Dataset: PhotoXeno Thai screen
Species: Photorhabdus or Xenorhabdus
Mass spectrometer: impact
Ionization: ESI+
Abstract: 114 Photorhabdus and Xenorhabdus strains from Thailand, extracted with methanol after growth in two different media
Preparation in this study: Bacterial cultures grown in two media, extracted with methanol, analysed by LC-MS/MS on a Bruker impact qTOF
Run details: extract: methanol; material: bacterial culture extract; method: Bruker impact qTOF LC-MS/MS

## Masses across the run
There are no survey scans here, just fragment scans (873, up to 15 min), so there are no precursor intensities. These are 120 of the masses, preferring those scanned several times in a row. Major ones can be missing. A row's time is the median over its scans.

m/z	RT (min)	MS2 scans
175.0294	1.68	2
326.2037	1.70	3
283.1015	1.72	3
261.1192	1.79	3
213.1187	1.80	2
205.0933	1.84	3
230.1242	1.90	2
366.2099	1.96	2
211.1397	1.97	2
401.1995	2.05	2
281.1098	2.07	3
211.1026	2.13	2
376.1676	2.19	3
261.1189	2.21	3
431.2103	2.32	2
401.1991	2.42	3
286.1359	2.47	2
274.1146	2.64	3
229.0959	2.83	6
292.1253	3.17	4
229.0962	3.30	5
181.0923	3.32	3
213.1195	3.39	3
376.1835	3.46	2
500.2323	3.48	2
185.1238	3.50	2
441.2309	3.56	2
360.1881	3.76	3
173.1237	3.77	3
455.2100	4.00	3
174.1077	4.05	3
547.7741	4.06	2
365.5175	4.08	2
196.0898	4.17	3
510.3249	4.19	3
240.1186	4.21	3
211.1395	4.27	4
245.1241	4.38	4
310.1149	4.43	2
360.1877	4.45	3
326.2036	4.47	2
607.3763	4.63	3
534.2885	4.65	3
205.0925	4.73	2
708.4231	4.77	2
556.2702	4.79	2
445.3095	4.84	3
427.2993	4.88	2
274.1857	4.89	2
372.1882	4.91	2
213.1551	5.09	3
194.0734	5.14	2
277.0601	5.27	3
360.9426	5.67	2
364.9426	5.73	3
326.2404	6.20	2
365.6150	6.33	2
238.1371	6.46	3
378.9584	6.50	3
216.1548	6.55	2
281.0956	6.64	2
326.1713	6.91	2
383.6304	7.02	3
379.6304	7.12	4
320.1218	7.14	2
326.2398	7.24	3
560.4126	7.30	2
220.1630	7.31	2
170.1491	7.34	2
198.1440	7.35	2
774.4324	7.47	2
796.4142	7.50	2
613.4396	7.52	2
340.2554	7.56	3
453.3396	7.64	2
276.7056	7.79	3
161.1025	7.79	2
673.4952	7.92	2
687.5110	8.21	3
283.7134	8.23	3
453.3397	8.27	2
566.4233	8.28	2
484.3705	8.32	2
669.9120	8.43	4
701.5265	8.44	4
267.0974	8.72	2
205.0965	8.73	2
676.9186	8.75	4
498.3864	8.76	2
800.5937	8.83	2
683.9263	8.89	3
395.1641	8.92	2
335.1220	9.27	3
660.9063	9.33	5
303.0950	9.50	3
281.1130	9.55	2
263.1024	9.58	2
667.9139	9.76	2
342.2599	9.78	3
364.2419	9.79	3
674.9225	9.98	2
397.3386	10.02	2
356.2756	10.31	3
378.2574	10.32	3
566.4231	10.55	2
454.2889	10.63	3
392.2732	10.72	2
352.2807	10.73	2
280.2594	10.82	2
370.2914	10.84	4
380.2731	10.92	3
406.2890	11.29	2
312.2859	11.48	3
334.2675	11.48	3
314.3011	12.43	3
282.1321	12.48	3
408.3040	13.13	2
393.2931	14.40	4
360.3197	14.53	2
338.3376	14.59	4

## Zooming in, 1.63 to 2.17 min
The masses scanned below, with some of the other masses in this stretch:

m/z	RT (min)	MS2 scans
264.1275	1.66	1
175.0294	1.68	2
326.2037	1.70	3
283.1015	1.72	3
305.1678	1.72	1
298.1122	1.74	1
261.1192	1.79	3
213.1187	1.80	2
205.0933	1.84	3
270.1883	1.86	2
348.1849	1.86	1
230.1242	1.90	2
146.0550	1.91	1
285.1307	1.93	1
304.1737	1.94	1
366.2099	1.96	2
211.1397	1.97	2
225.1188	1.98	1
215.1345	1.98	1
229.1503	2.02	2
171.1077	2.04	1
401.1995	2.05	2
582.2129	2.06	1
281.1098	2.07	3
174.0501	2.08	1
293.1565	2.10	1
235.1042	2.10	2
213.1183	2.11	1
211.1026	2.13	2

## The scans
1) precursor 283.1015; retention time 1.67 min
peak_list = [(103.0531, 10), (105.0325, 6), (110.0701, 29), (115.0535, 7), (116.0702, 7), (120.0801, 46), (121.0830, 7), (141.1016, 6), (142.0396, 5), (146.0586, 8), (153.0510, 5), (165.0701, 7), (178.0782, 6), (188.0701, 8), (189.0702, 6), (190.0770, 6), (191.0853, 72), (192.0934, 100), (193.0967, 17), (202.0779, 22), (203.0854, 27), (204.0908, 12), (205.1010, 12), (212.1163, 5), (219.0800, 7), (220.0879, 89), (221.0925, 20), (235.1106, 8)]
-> Composition C14H16N2NaO3+; not identified further. Another ion of the same compound would help confirm this. Much of the strong signal is not assigned to this ion.

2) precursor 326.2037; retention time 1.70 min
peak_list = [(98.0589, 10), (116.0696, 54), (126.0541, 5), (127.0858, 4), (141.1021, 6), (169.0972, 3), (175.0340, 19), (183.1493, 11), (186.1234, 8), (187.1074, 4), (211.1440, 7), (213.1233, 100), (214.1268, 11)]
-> Tentatively Ile-Pro-Pro, CCC(C)C(N)C(=O)N1CCCC1C(=O)N1CCCC1C(=O)O or a related isomer (C16H27N3O4, [M+H]+).
Annotated peaks: 213.1233 = C10H17N2O3+; 211.1440 = C11H19N2O2+; 186.1234 = C8H16N3O2+; 183.1493 = C10H19N2O+; 141.1021 = C7H13N2O+; 126.0541 = C6H8NO2+; 116.0696 = C5H10NO2+; 98.0589 = C5H8NO+
Chance of each structure for C16H27N3O4 [M+H]+: Ile-Pro-Pro, CCC(C)C(N)C(=O)N1CCCC1C(=O)N1CCCC1C(=O)O, p=38%; Leu-Pro-Pro, CC(C)CC(N)C(=O)N1CCCC1C(=O)N1CCCC1C(=O)O, p=30%; other, p=32%

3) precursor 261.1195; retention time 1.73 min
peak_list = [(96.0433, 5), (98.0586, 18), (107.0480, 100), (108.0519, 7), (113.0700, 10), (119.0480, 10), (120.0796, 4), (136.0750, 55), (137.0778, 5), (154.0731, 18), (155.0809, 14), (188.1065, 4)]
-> Likely cyclo(tyrosyl-prolyl), O=C1NC(Cc2ccc(O)cc2)C(=O)N2CCCC12 or a close isomer (C14H16N2O3, [M+H]+).
Annotated peaks: 155.0809 = C7H11N2O2+; 136.0750 = C8H10NO+; 119.0480 = C8H7O+; 113.0700 = C5H9N2O+; 107.0480 = C7H7O+; 98.0586 = C5H8NO+; 96.0433 = C5H6NO+

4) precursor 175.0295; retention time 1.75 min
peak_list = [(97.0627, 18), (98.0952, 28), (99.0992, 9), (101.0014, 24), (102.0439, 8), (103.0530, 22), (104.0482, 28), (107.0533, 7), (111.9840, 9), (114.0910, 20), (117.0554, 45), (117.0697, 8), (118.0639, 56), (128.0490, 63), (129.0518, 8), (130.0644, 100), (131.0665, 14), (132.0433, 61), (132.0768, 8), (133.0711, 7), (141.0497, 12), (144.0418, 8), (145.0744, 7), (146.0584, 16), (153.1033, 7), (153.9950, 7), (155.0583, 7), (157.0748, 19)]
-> No confident match or formula.

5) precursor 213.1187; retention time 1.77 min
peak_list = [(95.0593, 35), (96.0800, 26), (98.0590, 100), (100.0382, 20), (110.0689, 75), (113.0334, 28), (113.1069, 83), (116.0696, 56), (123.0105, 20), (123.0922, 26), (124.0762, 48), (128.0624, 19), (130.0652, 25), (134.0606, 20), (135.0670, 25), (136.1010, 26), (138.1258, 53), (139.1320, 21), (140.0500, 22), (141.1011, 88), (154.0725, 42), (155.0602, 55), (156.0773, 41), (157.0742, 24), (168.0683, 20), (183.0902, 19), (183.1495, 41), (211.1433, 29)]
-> Low-mass fragments fit 123.0922 C7H11N2+, 116.0696 C5H10NO2+, 113.1069 C6H13N2+.

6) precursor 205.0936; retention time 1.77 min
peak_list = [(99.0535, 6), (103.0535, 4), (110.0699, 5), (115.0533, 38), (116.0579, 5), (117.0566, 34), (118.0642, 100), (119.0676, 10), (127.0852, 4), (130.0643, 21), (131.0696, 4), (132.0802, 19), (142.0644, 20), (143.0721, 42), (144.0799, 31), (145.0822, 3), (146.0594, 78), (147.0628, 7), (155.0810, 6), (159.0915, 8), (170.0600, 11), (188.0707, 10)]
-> Likely Tryptophan, NC(Cc1c[nH]c2ccccc12)C(=O)O (C11H12N2O2, [M+H]+).
Annotated peaks: 188.0707 = C11H10NO2+ (loss of NH3); 170.0600 = C11H8NO+ (loss of H2O + NH3); 159.0915 = C10H11N2+ tryptophan immonium; 155.0810 = C7H11N2O2+ (loss of C4H2); 146.0594 = C9H8NO+ (loss of C2H5NO); 144.0799 = C10H10N+ (loss of CH3NO2); 142.0644 = C10H8N+ (loss of CH5NO2); 132.0802 = C9H10N+ (*Cc1c[nH]c2ccccc12); 130.0643 = C9H8N+ indolylmethyl (quinolinium); 118.0642 = C8H8N+ (*c1c[nH]c2ccccc12); 115.0533 = C9H7+ (loss of C2H6N2O2); 99.0535 = C4H7N2O+
Chance of each structure for C11H12N2O2 [M+H]+: Tryptophan, NC(Cc1c[nH]c2ccccc12)C(=O)O, p=71%; other, p=29%

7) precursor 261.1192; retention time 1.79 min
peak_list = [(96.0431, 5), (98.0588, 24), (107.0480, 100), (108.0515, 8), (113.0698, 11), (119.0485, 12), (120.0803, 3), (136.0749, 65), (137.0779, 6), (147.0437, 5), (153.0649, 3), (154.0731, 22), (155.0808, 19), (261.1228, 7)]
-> Likely cyclo(tyrosyl-prolyl), O=C1NC(Cc2ccc(O)cc2)C(=O)N2CCCC12 or a close isomer (C14H16N2O3, [M+H]+).
Annotated peaks: 261.1228 = precursor; 155.0808 = C7H11N2O2+; 147.0437 = C9H7O2+; 136.0749 = C8H10NO+; 119.0485 = C8H7O+; 113.0698 = C5H9N2O+; 107.0480 = C7H7O+; 98.0588 = C5H8NO+; 96.0431 = C5H6NO+

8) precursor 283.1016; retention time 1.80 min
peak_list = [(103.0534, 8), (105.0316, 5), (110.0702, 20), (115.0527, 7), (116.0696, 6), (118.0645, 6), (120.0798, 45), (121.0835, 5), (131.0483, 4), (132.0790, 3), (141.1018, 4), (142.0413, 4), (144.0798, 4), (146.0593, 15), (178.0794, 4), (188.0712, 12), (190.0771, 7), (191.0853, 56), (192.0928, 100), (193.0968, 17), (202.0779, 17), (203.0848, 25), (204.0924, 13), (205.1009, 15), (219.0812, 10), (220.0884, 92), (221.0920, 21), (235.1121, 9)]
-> Elutes with scan 3, and together they fit one molecule, C14H16N2O3, as [M+H]+ there and [M+Na]+ here. So this ion is probably C14H16N2NaO3+.

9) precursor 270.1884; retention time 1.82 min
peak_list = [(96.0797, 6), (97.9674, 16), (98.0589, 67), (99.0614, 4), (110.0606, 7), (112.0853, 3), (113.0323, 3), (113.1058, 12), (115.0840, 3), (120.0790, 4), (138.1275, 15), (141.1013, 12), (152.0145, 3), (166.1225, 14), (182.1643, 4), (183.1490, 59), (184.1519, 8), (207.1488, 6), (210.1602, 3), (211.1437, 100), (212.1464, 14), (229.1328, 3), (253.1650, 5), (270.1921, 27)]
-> Tentatively cyclo(L-Leu-Arg), CC(C)CC1NC(=O)C(CCCNC(=N)N)NC1=O or a related isomer (C12H23N5O2, [M+H]+). Likely class: Carboxylic acids and derivatives.
Annotated peaks: 270.1921 = precursor; 253.1650 = C12H21N4O2+ (loss of NH3); 211.1437 = C11H19N2O2+ (loss of CH5N3); 183.1490 = C10H19N2O+ (loss of C2H5N3O); 182.1643 = C10H20N3+ (loss of C2H4N2O2); 166.1225 = C10H16NO+; 141.1013 = C7H13N2O+; 138.1275 = C9H16N+; 113.1058 = C6H13N2+; 110.0606 = C6H8NO+; 98.0589 = C5H8NO+; 96.0797 = C6H10N+

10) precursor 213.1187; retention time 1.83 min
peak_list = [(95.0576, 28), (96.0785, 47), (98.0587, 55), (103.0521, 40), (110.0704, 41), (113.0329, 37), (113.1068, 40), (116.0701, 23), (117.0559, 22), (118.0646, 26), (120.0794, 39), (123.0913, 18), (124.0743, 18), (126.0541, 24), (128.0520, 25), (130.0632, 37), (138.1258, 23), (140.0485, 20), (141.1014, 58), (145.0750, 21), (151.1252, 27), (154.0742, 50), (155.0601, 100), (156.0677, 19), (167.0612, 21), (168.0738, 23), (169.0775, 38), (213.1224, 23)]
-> Low-mass fragments fit 116.0701 C5H10NO2+, 113.1068 C6H13N2+.

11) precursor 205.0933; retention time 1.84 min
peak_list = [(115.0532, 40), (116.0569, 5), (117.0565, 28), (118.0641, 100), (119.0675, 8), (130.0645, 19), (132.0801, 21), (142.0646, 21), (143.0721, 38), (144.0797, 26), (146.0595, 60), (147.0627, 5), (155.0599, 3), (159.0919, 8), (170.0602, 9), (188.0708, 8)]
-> Likely Tryptophan, NC(Cc1c[nH]c2ccccc12)C(=O)O (C11H12N2O2, [M+H]+).
Annotated peaks: 188.0708 = C11H10NO2+ (loss of NH3); 170.0602 = C11H8NO+ (loss of H2O + NH3); 159.0919 = C10H11N2+ tryptophan immonium; 146.0595 = C9H8NO+ (loss of C2H5NO); 144.0797 = C10H10N+ (loss of CH3NO2); 142.0646 = C10H8N+ (loss of CH5NO2); 132.0801 = C9H10N+ (*Cc1c[nH]c2ccccc12); 130.0645 = C9H8N+ indolylmethyl (quinolinium); 118.0641 = C8H8N+ (*c1c[nH]c2ccccc12); 115.0532 = C9H7+ (loss of C2H6N2O2)
Chance of each structure for C11H12N2O2 [M+H]+: Tryptophan, NC(Cc1c[nH]c2ccccc12)C(=O)O, p=72%; other, p=28%

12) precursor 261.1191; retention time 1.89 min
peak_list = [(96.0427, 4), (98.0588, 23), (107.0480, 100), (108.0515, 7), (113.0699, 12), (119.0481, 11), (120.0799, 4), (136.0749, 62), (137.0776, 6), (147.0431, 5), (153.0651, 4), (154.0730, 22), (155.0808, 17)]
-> Likely cyclo(tyrosyl-prolyl), O=C1NC(Cc2ccc(O)cc2)C(=O)N2CCCC12 or a close isomer (C14H16N2O3, [M+H]+).
Annotated peaks: 155.0808 = C7H11N2O2+; 147.0431 = C9H7O2+; 136.0749 = C8H10NO+; 119.0481 = C8H7O+; 113.0699 = C5H9N2O+; 107.0480 = C7H7O+; 98.0588 = C5H8NO+

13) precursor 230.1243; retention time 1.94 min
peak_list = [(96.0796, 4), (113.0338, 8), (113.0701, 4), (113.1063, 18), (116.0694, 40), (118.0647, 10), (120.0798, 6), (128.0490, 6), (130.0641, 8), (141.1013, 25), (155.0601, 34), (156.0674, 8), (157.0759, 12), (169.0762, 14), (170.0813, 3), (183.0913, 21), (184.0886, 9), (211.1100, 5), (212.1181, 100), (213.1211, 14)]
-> Low-mass fragments fit 113.1063 C6H13N2+.

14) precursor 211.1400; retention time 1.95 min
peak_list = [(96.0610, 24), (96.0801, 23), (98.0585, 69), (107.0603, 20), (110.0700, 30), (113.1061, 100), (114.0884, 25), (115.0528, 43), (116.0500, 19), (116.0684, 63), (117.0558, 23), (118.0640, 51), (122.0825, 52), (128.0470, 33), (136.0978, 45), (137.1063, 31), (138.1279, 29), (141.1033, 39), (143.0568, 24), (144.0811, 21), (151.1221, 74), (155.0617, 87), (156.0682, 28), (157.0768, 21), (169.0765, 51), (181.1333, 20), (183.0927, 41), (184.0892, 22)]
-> Low-mass fragments fit 138.1279 C9H16N+, 116.0684 C5H10NO2+, 113.1061 C6H13N2+.

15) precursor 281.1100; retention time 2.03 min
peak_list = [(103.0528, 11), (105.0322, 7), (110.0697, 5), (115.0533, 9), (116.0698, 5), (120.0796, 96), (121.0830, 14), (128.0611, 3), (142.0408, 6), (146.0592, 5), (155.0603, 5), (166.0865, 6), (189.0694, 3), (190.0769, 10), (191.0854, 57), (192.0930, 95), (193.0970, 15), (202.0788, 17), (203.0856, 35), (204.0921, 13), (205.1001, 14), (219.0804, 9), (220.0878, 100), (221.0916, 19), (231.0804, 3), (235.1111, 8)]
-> Composition C13H17N2O5+; not identified further. This scan alone may not settle the call. Much of the strong signal is not assigned to this ion.

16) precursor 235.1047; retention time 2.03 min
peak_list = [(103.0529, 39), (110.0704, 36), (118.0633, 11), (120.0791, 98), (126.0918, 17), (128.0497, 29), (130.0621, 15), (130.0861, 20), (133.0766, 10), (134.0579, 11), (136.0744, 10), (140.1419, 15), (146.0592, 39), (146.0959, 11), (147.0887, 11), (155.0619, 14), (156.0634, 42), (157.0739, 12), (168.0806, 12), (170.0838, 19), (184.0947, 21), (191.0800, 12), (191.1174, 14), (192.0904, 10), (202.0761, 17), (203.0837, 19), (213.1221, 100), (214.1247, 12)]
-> Ion C12H15N2O3+, likely [M+H]+ of C12H14N2O3; structure open. This scan alone may not settle the call.
Annotated peaks: 191.1174 = C11H15N2O+ (loss of CO2); 191.0800 = C10H11N2O2+ (loss of C2H4O); 157.0739 = C10H9N2+ (loss of C2H6O3); 156.0634 = C7H10NO3+ (loss of C5H5N); 146.0959 = C10H12N+ (loss of C2H3NO3); 146.0592 = C9H8NO+ (loss of C3H7NO2); 136.0744 = C8H10NO+ (loss of C4H5NO2); 134.0579 = C8H8NO+; 133.0766 = C8H9N2+; 130.0861 = C6H12NO2+; 128.0497 = C9H6N+; 126.0918 = C7H12NO+; 120.0791 = C8H10N+; 118.0633 = C8H8N+; 103.0529 = C8H7+

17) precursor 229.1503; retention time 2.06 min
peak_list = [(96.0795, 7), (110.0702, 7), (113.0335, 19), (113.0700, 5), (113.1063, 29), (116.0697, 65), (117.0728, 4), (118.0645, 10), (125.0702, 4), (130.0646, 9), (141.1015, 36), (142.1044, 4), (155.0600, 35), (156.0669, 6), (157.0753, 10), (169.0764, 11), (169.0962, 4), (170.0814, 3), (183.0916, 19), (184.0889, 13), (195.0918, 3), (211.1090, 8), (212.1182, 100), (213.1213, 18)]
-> No annotation.

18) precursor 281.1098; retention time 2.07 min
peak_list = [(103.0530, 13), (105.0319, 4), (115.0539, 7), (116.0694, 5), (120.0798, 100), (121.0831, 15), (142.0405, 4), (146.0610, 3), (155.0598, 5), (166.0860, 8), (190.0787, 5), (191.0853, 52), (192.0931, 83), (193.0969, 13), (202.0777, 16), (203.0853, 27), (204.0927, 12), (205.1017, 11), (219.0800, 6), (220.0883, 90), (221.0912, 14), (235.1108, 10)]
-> Composition C13H17N2O5+; not identified further. This scan alone may not settle the call. Much of the strong signal is not assigned to this ion.

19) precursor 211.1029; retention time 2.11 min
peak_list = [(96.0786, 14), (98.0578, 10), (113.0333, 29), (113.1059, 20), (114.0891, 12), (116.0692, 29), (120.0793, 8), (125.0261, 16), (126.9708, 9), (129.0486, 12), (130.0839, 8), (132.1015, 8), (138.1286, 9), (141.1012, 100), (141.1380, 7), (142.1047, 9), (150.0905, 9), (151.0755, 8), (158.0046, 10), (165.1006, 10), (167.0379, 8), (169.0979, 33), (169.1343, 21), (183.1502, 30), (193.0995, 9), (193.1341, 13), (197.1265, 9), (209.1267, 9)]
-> Low-mass fragments fit 138.1286 C9H16N+, 116.0692 C5H10NO2+, 113.1059 C6H13N2+.

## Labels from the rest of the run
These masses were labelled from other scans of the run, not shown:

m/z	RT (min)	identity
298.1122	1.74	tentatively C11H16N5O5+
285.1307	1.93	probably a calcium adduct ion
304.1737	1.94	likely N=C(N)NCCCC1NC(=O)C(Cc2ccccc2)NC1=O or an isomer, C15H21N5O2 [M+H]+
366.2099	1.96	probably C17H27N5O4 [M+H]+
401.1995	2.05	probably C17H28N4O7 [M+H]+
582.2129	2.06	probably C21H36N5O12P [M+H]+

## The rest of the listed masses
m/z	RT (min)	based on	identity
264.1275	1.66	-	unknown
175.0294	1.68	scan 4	unknown
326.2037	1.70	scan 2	tentatively Ile-Pro-Pro or an isomer, C16H27N3O4 [M+H]+
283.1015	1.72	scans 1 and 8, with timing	probably [M+Na]+ of the molecule that gives 261.1192 (likely cyclo(tyrosyl-prolyl) or an isomer)
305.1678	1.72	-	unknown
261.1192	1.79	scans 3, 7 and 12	likely cyclo(tyrosyl-prolyl) or an isomer, C14H16N2O3 [M+H]+
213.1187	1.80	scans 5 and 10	unknown
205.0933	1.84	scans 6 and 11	likely Tryptophan, C11H12N2O2 [M+H]+
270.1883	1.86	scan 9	tentatively cyclo(L-Leu-Arg) or an isomer, C12H23N5O2 [M+H]+
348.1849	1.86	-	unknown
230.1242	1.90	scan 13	unknown
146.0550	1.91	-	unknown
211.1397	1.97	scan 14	unknown
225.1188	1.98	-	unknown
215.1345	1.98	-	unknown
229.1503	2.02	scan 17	unknown
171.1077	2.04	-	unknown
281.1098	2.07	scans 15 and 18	probably C13H17N2O5+ (the spectrum may be mixed)
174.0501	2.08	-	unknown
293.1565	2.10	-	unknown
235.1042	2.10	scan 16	probably C12H14N2O3 [M+H]+
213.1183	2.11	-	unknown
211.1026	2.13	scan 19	unknown

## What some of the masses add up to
- At 1.79 min, 2 masses probably come from one molecule, likely cyclo(tyrosyl-prolyl) or an isomer (C14H16N2O3): 261.1192 [M+H]+ and 283.1015 [M+Na]+.